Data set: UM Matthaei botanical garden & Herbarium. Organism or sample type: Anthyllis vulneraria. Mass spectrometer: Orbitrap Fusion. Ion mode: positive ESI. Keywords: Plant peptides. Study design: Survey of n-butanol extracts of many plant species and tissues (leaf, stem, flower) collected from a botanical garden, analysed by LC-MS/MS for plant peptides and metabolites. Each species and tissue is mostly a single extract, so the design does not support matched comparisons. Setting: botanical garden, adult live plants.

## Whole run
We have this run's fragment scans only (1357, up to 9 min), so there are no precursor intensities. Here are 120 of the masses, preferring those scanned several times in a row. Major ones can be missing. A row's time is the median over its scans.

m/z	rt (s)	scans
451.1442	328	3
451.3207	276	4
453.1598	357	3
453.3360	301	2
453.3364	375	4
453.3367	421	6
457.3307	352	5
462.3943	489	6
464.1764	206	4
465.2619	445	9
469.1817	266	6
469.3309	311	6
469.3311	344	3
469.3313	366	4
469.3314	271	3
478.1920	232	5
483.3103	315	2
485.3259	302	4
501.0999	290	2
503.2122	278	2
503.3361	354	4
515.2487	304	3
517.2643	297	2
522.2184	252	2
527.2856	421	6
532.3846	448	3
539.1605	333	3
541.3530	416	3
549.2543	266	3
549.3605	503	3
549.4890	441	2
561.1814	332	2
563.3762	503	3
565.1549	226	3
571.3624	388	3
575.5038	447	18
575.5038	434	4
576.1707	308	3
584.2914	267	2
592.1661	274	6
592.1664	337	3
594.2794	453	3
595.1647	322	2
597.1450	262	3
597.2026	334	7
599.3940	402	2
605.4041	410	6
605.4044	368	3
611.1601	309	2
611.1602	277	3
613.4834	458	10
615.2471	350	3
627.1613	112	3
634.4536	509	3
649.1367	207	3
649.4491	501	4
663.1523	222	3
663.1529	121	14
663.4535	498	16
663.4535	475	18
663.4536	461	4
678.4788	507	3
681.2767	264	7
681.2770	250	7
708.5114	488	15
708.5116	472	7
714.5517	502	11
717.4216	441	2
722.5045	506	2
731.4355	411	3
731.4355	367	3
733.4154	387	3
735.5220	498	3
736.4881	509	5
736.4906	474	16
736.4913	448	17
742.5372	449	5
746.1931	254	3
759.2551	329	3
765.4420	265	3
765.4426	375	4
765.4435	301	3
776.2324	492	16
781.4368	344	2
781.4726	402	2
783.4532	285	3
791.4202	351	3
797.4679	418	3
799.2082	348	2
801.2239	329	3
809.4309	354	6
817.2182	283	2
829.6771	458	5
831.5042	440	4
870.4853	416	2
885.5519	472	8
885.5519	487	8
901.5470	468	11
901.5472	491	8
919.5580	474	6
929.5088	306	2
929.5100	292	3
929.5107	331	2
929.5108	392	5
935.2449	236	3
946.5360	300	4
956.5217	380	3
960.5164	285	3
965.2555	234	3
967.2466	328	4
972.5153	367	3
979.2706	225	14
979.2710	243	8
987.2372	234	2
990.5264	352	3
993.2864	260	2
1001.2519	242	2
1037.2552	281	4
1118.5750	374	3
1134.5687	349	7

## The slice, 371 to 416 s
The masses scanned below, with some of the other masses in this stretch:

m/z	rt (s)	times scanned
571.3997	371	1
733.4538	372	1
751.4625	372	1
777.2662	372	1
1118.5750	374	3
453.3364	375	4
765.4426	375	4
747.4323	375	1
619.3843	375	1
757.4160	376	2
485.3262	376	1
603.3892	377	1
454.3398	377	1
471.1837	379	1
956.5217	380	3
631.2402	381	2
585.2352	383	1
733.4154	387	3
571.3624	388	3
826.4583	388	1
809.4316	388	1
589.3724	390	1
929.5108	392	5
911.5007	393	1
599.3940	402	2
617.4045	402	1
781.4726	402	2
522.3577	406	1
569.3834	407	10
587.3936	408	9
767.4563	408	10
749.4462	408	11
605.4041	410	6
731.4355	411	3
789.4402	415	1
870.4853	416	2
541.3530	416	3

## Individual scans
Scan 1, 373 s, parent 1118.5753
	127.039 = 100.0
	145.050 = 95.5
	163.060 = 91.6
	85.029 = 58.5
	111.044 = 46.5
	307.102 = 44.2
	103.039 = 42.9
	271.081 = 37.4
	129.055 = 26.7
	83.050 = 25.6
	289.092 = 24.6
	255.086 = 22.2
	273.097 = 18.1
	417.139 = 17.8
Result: Likely formula C54H84O23 ([M+NH4]+, ion C54H88NO23+). Confidence 0.97.
Peak assignments:
417.139 C18H25O11+
307.102 C12H19O9+
289.092 C12H17O8+
273.097 C12H17O7+
271.081 C12H15O7+
255.086 C12H15O6+
163.060 C6H11O5+
129.055 C6H9O3+
127.039 C6H7O3+
111.044 C6H7O2+
103.039 C4H7O3+
85.029 C4H5O2+
83.050 C5H7O+

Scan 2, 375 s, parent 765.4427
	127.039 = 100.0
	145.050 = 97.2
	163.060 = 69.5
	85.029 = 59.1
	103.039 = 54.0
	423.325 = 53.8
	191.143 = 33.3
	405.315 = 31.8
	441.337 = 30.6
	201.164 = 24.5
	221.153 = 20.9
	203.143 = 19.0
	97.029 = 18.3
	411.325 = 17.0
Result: Likely formula C41H64O13 ([M+H]+, ion C41H65O13+). Confidence 0.83.
Peak assignments:
441.337 C29H45O3+
423.325 C29H43O2+
411.325 C28H43O2+
405.315 C29H41O+
221.153 C14H21O2+
203.143 C14H19O+
201.164 C15H21+
191.143 C13H19O+
163.060 C6H11O5+
127.039 C6H7O3+
103.039 C4H7O3+
97.029 C5H5O2+
85.029 C4H5O2+

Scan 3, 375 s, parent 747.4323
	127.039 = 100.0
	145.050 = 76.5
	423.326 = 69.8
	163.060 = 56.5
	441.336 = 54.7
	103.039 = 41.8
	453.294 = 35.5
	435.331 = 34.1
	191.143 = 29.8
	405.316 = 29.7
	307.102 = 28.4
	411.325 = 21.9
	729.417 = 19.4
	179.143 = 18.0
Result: Best ion formula, uncertain: C41H63O12+. Confidence 0.72.
Peak assignments:
441.336 C29H45O3+
435.331 C23H47O7+
423.326 C29H43O2+
411.325 C28H43O2+
405.316 C29H41O+
307.102 C12H19O9+
191.143 C13H19O+
179.143 C12H19O+
163.060 C6H11O5+
127.039 C6H7O3+
103.039 C4H7O3+

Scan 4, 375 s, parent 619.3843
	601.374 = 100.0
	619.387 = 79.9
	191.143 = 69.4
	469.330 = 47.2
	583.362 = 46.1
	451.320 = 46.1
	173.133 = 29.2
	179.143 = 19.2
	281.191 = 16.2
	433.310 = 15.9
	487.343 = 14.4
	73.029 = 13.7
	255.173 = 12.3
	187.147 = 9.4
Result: Likely formula C35H54O9 ([M+H]+, ion C35H55O9+). Confidence 0.89.
Peak assignments:
619.387 C35H55O9+ (precursor)
601.374 C35H53O8+ loss of H2O
583.362 C35H51O7+ loss of 2 H2O
487.343 C30H47O5+
469.330 C30H45O4+
451.320 C30H43O3+
281.191 C20H25O+
191.143 C13H19O+
179.143 C12H19O+
173.133 C13H17+
73.029 C3H5O2+
Structure candidates for C35H54O9 [M+H]+, most likely first:
0.14 CC1(C)CC(O)C23COC4(C=CC5C6(C)CCC(OC7OCC(O)C(O)C7O)C(C)(CO)C6CCC5(C)C4(C)CC2=O)C3C1
0.10 CC1(C=O)CCC2(CO)C(=C3C=CC4C5(C)CCC(OC6OCC(O)C(O)C6O)C(C)(CO)C5CCC4(C)C3(C)CC2O)C1 (in silico)
0.08 CC1CC2OC3(OC2C(C)(C)O)C1C1(C)CCC24CC25CCC(OC2OCC(O)C(O)C2O)C(C)(C)C5CC=C4C1(C)C3O
0.68 other

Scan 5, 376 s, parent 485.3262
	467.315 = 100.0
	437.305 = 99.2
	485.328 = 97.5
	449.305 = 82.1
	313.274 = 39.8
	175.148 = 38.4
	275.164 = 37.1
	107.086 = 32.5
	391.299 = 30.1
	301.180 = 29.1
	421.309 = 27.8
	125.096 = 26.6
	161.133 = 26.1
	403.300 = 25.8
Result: Ion formula C30H45O5+; adduct and structure open. Confidence 1.00.
Peak assignments:
485.328 C30H45O5+ (precursor)
467.315 C30H43O4+ loss of H2O
449.305 C30H41O3+ loss of 2 H2O
437.305 C29H41O3+ loss of CH4O2
421.309 C29H41O2+ loss of CH2O2 + H2O
403.300 C29H39O+
391.299 C28H39O+ loss of C2H6O4
313.274 C19H37O3+
301.180 C19H25O3+
275.164 C17H23O3+
175.148 C13H19+
161.133 C12H17+
125.096 C8H13O+
107.086 C8H11+

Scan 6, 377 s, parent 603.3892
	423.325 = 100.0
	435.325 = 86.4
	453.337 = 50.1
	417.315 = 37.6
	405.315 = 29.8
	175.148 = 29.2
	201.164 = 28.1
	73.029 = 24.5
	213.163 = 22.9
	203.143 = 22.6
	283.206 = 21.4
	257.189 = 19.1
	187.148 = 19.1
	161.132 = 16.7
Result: Likely formula C35H54O8 ([M+H]+, ion C35H55O8+). Confidence 0.72.
Peak assignments:
453.337 C30H45O3+
435.325 C30H43O2+
423.325 C29H43O2+
405.315 C29H41O+
283.206 C20H27O+
213.163 C16H21+
203.143 C14H19O+
201.164 C15H21+
187.148 C14H19+
175.148 C13H19+
161.132 C12H17+
73.029 C3H5O2+

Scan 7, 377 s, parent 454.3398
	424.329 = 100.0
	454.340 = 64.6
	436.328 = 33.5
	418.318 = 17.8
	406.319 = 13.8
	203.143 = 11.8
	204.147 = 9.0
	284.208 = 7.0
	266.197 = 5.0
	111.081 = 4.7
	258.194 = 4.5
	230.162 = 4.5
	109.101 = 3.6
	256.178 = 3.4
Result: Ion formula C30H45O3+; adduct and structure open. The selected precursor is its M+1 isotope peak.

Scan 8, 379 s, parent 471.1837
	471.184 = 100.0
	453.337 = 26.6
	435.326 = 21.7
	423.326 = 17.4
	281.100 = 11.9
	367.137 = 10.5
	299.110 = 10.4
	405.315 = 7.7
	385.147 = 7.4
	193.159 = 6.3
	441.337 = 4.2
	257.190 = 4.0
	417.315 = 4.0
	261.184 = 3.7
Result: Ion formula C20H32NaO11+; adduct and structure open. Confidence 0.98. Class: Carboxylic acids and derivatives. A better scan would help confirm this.
Peak assignments:
471.184 C20H32NaO11+ (precursor)
385.147 C16H26NaO9+ loss of C4H6O2
367.137 C16H24NaO8+
299.110 C12H20NaO7+
281.100 C12H18NaO6+
257.190 C18H25O+
193.159 C13H21O+

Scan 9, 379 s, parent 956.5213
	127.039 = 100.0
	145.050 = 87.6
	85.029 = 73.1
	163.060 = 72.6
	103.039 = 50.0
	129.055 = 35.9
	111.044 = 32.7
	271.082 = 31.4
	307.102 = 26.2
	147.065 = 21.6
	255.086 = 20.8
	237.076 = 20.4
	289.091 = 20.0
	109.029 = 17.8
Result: Likely formula C48H74O18 ([M+NH4]+, ion C48H78NO18+). Confidence 0.98.
Peak assignments:
307.102 C12H19O9+
289.091 C12H17O8+
271.082 C12H15O7+
237.076 C12H13O5+
163.060 C6H11O5+
147.065 C6H11O4+
129.055 C6H9O3+
127.039 C6H7O3+
111.044 C6H7O2+
109.029 C6H5O2+
103.039 C4H7O3+
85.029 C4H5O2+

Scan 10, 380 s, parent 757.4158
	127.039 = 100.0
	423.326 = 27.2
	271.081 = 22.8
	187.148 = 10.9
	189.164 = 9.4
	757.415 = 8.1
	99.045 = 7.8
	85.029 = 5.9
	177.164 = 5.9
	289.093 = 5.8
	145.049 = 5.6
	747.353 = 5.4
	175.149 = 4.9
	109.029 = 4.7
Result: Best ion formula, uncertain: C42H61O12+. Confidence 0.80.
Peak assignments:
757.415 C42H61O12+ (precursor)
423.326 C29H43O2+
289.093 C12H17O8+
271.081 C12H15O7+
189.164 C14H21+
187.148 C14H19+
177.164 C13H21+
175.149 C13H19+
127.039 C6H7O3+
109.029 C6H5O2+
99.045 C5H7O2+
85.029 C4H5O2+

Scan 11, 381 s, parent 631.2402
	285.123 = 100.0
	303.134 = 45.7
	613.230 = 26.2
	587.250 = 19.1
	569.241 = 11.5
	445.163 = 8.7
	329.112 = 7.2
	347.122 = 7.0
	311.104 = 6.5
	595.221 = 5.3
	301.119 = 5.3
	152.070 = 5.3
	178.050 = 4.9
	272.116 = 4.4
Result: Ranked ion formulas (unconfirmed): C30H36FN4O10+ 0.78; C33H35N4O9+ 0.17. If right, neutral C30H35FN4O10, [M+H]+. If C30H36FN4O10+: fragment formulas: 613.230 C30H34FN4O9+, 595.221 C30H32FN4O8+, 587.250 C29H36FN4O8+, 569.241 C29H34FN4O7+, 329.112 C9H18FN4O8+, 303.134 C16H19N2O4+, 285.123 C16H17N2O3+, 178.050 C9H8NO3+, 152.070 C8H10NO2+. Mass differences fit H2O to 613.230, CO2 to 587.250.

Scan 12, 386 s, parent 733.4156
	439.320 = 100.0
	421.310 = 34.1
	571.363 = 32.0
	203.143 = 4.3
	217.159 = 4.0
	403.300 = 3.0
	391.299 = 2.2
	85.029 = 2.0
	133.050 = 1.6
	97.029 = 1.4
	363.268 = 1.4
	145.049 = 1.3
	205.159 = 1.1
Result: Ion formula C40H61O12+; adduct and structure open. Confidence 0.93.
Peak assignments:
571.363 C34H51O7+
439.320 C29H43O3+
421.310 C29H41O2+
203.143 C14H19O+

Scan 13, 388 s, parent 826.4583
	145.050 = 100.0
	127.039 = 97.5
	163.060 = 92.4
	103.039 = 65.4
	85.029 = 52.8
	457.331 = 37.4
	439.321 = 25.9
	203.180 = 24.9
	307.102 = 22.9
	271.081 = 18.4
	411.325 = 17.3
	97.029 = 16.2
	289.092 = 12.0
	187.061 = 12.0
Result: Likely formula C42H64O15 ([M+NH4]+, ion C42H68NO15+). Confidence 0.99.
Peak assignments:
457.331 C29H45O4+
439.321 C29H43O3+
411.325 C28H43O2+
307.102 C12H19O9+
289.092 C12H17O8+
271.081 C12H15O7+
203.180 C15H23+
187.061 C8H11O5+
163.060 C6H11O5+
127.039 C6H7O3+
103.039 C4H7O3+
97.029 C5H5O2+
85.029 C4H5O2+

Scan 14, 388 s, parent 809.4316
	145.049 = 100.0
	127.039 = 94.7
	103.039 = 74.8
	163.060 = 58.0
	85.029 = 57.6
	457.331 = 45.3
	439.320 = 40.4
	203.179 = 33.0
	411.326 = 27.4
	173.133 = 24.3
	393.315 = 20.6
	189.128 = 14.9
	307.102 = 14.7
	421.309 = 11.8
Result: Elutes with scan 13, and together they fit one molecule, C42H64O15, as [M+NH4]+ there and [M+H]+ here. That would make the ion C42H65O15+.
Peak assignments:
457.331 C29H45O4+
439.320 C29H43O3+
411.326 C28H43O2+
393.315 C28H41O+
307.102 C12H19O9+
203.179 C15H23+
189.128 C13H17O+
173.133 C13H17+
163.060 C6H11O5+
127.039 C6H7O3+
103.039 C4H7O3+
85.029 C4H5O2+

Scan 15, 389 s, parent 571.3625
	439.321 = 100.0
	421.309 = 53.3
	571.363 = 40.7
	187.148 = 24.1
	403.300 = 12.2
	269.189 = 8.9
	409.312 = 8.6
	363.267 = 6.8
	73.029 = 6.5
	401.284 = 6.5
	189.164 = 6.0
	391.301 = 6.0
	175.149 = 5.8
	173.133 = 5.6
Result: Likely formula C34H50O7 ([M+H]+, ion C34H51O7+). Confidence 0.86.
Peak assignments:
571.363 C34H51O7+ (precursor)
439.321 C29H43O3+
421.309 C29H41O2+
409.312 C28H41O2+
403.300 C29H39O+
391.301 C28H39O+
363.267 C26H35O+
269.189 C19H25O+
189.164 C14H21+
187.148 C14H19+
175.149 C13H19+
173.133 C13H17+
73.029 C3H5O2+

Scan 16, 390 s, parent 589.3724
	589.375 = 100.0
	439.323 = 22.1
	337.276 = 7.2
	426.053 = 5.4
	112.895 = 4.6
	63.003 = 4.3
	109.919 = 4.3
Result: Best ion formula, uncertain: C34H53O8+. Confidence 0.73.
Peak assignments:
589.375 C34H53O8+ (precursor)
439.323 C29H43O3+
337.276 C21H37O3+

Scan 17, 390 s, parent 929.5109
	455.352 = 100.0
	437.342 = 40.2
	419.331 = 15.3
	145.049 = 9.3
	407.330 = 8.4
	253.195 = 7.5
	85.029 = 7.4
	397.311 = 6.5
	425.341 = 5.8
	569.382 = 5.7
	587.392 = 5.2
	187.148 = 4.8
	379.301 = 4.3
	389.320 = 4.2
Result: Likely formula C47H76O18 ([M+H]+, ion C47H77O18+). Confidence 0.85. Class: Prenol lipids.
Peak assignments:
455.352 C30H47O3+
437.342 C30H45O2+
425.341 C29H45O2+
419.331 C30H43O+
407.330 C29H43O+
397.311 C27H41O2+
389.320 C29H41+
379.301 C27H39O+
253.195 C19H25+
187.148 C14H19+
85.029 C4H5O2+

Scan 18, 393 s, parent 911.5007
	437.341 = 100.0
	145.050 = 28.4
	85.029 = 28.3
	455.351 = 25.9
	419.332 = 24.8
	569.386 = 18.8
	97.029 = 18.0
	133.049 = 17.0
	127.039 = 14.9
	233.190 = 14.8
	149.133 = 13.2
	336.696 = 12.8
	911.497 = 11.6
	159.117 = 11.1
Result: Elutes with scan 17, and together they fit one molecule, C47H76O18, as [M+H]+ there and [M+H-H2O]+ here. That would make the ion C47H75O17+.
Peak assignments:
911.497 C47H75O17+ (precursor)
569.386 C35H53O6+
455.351 C30H47O3+
437.341 C30H45O2+
419.332 C30H43O+
233.190 C16H25O+
159.117 C12H15+
149.133 C11H17+
133.049 C5H9O4+
127.039 C6H7O3+
97.029 C5H5O2+
85.029 C4H5O2+

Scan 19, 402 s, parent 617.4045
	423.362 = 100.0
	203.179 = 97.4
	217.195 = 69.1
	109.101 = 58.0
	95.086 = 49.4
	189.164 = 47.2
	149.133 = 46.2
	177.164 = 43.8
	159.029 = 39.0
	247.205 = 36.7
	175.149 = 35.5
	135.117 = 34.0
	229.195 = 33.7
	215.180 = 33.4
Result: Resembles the [M+H]+ spectrum of a known compound (CC(=O)OCC1(C)C(OC(C)=O)CCC2(C)CC3CCC4C(=CC(=O)C5C(C)(C)C(OC(C)=O)CCC45C)CC3(C)CC21, m/z 599.3942); the precursor differs by +H2O. Ion formula C36H57O8+. The scaffold is a hypothesis.
Peak assignments:
423.362 C30H47O+
247.205 C17H27O+
229.195 C17H25+
217.195 C16H25+
215.180 C16H23+
203.179 C15H23+
189.164 C14H21+
177.164 C13H21+
175.149 C13H19+
159.029 C6H7O5+
149.133 C11H17+
135.117 C10H15+
109.101 C8H13+
95.086 C7H11+

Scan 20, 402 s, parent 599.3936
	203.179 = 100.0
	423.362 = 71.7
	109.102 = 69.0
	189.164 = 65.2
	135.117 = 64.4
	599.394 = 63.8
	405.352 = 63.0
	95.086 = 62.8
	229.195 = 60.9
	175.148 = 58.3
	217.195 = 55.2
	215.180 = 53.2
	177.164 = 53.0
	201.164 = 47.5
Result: Ion formula C36H55O7+; adduct and structure open. Confidence 1.00.
Peak assignments:
599.394 C36H55O7+ (precursor)
423.362 C30H47O+
405.352 C30H45+
229.195 C17H25+
217.195 C16H25+
215.180 C16H23+
203.179 C15H23+
201.164 C15H21+
189.164 C14H21+
177.164 C13H21+
175.148 C13H19+
135.117 C10H15+
109.102 C8H13+
95.086 C7H11+

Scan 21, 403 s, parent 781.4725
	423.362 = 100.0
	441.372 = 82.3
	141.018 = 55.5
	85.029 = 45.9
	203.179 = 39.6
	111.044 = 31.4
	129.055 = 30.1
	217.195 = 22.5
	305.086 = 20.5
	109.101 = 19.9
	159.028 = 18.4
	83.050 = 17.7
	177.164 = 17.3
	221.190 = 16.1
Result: Likely formula C42H68O13 ([M+H]+, ion C42H69O13+). Confidence 0.89.
Peak assignments:
441.372 C30H49O2+
423.362 C30H47O+
305.086 C12H17O9+
221.190 C15H25O+
217.195 C16H25+
203.179 C15H23+
177.164 C13H21+
159.028 C6H7O5+
141.018 C6H5O4+
129.055 C6H9O3+
111.044 C6H7O2+
109.101 C8H13+
85.029 C4H5O2+
83.050 C5H7O+

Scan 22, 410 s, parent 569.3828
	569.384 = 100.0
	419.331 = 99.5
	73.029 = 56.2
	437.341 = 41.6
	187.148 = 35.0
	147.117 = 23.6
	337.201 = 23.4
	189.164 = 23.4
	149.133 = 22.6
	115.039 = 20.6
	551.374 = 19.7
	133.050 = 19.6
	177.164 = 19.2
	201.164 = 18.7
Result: Ion formula C35H53O6+; adduct and structure open. Confidence 1.00. Class: Prenol lipids.
Peak assignments:
569.384 C35H53O6+ (precursor)
551.374 C35H51O5+ loss of H2O
437.341 C30H45O2+
419.331 C30H43O+
337.201 C19H29O5+
201.164 C15H21+
189.164 C14H21+
187.148 C14H19+
177.164 C13H21+
149.133 C11H17+
147.117 C11H15+
133.050 C5H9O4+
115.039 C5H7O3+
73.029 C3H5O2+

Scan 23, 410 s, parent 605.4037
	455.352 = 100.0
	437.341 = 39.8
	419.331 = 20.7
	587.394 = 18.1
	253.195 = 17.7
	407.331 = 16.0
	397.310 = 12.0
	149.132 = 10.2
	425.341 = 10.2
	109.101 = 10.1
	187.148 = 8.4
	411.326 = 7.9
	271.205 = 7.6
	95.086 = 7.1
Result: Tentatively CC1(C)CCC23COC4(C=CC5C6(C)CCC(OC7OCC(O)C(O)C7O)C(C)(CO)C6CCC5(C)C4(C)CC2O)C3C1 or a related isomer (C35H56O8, [M+H]+). Confidence 0.51. Class: Prenol lipids.
Peak assignments:
587.394 C35H55O7+ loss of H2O
455.352 C30H47O3+
437.341 C30H45O2+
425.341 C29H45O2+
411.326 C28H43O2+
407.331 C29H43O+
397.310 C27H41O2+
271.205 C19H27O+
253.195 C19H25+
187.148 C14H19+
149.132 C11H17+
109.101 C8H13+
95.086 C7H11+
Structure candidates for C35H56O8 [M+H]+, most likely first:
0.20 CC1(C)CCC23COC4(C=CC5C6(C)CCC(OC7OCC(O)C(O)C7O)C(C)(CO)C6CCC5(C)C4(C)CC2O)C3C1
0.80 other

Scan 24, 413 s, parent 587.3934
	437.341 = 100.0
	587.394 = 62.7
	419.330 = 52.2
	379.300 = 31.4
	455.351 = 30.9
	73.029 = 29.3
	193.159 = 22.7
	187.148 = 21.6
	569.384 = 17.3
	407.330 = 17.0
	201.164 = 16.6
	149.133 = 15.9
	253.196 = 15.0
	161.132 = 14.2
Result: Ion formula C35H55O7+; adduct and structure open. Confidence 1.00.
Peak assignments:
587.394 C35H55O7+ (precursor)
569.384 C35H53O6+ loss of H2O
455.351 C30H47O3+
437.341 C30H45O2+
419.330 C30H43O+
407.330 C29H43O+
379.300 C27H39O+
253.196 C19H25+
201.164 C15H21+
193.159 C13H21O+
187.148 C14H19+
161.132 C12H17+
149.133 C11H17+
73.029 C3H5O2+

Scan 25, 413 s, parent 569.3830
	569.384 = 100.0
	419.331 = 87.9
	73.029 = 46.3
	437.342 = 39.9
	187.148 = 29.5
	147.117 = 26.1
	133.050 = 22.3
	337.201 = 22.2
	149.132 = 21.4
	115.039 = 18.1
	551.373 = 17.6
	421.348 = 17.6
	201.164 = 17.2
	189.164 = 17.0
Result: Ion formula C35H53O6+; adduct and structure open. Confidence 1.00.
Peak assignments:
569.384 C35H53O6+ (precursor)
551.373 C35H51O5+ loss of H2O
437.342 C30H45O2+
421.348 C30H45O+
419.331 C30H43O+
337.201 C19H29O5+
201.164 C15H21+
189.164 C14H21+
187.148 C14H19+
149.132 C11H17+
147.117 C11H15+
133.050 C5H9O4+
115.039 C5H7O3+
73.029 C3H5O2+

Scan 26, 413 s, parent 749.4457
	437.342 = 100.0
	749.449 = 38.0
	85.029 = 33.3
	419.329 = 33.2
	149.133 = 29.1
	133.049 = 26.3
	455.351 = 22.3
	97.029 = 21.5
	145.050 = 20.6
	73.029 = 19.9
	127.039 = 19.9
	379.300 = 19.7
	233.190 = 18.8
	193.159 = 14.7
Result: Ion formula C41H65O12+; adduct and structure open. Confidence 0.99.
Peak assignments:
749.449 C41H65O12+ (precursor)
455.351 C30H47O3+
437.342 C30H45O2+
379.300 C27H39O+
233.190 C16H25O+
193.159 C13H21O+
149.133 C11H17+
133.049 C5H9O4+
127.039 C6H7O3+
97.029 C5H5O2+
85.029 C4H5O2+
73.029 C3H5O2+

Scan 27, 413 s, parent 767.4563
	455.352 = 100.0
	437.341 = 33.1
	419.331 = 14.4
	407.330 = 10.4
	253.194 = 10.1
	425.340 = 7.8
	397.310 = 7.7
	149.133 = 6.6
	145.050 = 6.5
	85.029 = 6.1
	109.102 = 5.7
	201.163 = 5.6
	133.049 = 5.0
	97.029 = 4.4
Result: Ion formula C41H67O13+; adduct and structure open. Confidence 1.00. Class: Prenol lipids.
Peak assignments:
455.352 C30H47O3+
437.341 C30H45O2+
419.331 C30H43O+
407.330 C29H43O+
397.310 C27H41O2+
253.194 C19H25+
201.163 C15H21+
149.133 C11H17+
133.049 C5H9O4+
109.102 C8H13+
97.029 C5H5O2+
85.029 C4H5O2+
Structure candidates for C41H66O13 [M+H]+, most likely first:
0.10 CC1(C)CCC23COC4(C=CC5C6(C)CCC(OC7OCC(O)C(O)C7OC7OC(CO)C(O)C(O)C7O)C(C)(CO)C6CCC5(C)C4(C)CC2O)C3C1 (in silico)
0.90 other

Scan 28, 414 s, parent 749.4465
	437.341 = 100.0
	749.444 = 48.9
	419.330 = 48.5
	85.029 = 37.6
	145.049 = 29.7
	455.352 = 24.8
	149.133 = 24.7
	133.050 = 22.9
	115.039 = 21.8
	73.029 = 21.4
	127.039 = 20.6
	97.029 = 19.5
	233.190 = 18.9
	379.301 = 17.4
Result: Ion formula C41H65O12+; adduct and structure open. Confidence 0.99. Class: Prenol lipids.
Peak assignments:
749.444 C41H65O12+ (precursor)
455.352 C30H47O3+
437.341 C30H45O2+
419.330 C30H43O+
379.301 C27H39O+
233.190 C16H25O+
149.133 C11H17+
133.050 C5H9O4+
127.039 C6H7O3+
115.039 C5H7O3+
97.029 C5H5O2+
85.029 C4H5O2+
73.029 C3H5O2+

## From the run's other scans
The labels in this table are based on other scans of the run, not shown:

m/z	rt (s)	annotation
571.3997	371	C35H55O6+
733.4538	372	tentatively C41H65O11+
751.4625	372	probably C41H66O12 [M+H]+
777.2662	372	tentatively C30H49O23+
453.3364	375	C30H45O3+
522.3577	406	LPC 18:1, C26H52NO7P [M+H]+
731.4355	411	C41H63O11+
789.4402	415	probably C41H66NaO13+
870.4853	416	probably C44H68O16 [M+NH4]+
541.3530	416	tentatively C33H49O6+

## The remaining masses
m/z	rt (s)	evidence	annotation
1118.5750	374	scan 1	probably C54H84O23 [M+NH4]+
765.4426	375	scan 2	probably C41H64O13 [M+H]+
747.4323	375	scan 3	tentatively C41H63O12+
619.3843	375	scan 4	probably C35H54O9 [M+H]+
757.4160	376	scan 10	tentatively C42H61O12+
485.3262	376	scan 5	C30H45O5+
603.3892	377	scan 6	probably C35H54O8 [M+H]+
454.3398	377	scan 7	perhaps an isotope peak of C30H45O3+
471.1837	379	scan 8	probably C20H32NaO11+
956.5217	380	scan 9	probably C48H74O18 [M+NH4]+
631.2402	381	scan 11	not assigned
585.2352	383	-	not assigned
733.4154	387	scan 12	C40H61O12+
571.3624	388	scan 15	probably C34H50O7 [M+H]+
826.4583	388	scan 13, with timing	probably [M+NH4]+ of the molecule that gives 809.4316 (C42H64O15)
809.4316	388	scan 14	probably C42H64O15 [M+H]+
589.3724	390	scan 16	tentatively C34H53O8+
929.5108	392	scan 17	probably C47H76O18 [M+H]+
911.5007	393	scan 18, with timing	probably [M+H-H2O]+ of the molecule that gives 929.5108 (C47H76O18)
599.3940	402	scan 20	C36H55O7+
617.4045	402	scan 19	C36H57O8+
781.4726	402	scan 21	probably C42H68O13 [M+H]+
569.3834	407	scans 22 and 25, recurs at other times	C35H53O6+ (perhaps background, or a peak's tail)
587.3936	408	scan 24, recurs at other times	C35H55O7+ (perhaps background, or a peak's tail)
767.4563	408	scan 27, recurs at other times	C41H67O13+ (perhaps background, or a peak's tail)
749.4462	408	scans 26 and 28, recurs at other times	C41H65O12+ (perhaps background, or a peak's tail)
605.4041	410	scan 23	tentatively CC1(C)CCC23COC4(C=CC5C6(C)CCC(OC7OCC(O)C(O)C7O)C(C)(CO)C6CCC5(C)C4(C)CC2O)C3C1 or an isomer, C35H56O8 [M+H]+

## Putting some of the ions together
- At 388 s, 2 masses probably come from one molecule, C42H64O15: 809.4316 [M+H]+ and 826.4583 [M+NH4]+.
- At 392 s, 2 masses probably come from one molecule, C47H76O18: 929.5108 [M+H]+ and 911.5007 [M+H-H2O]+.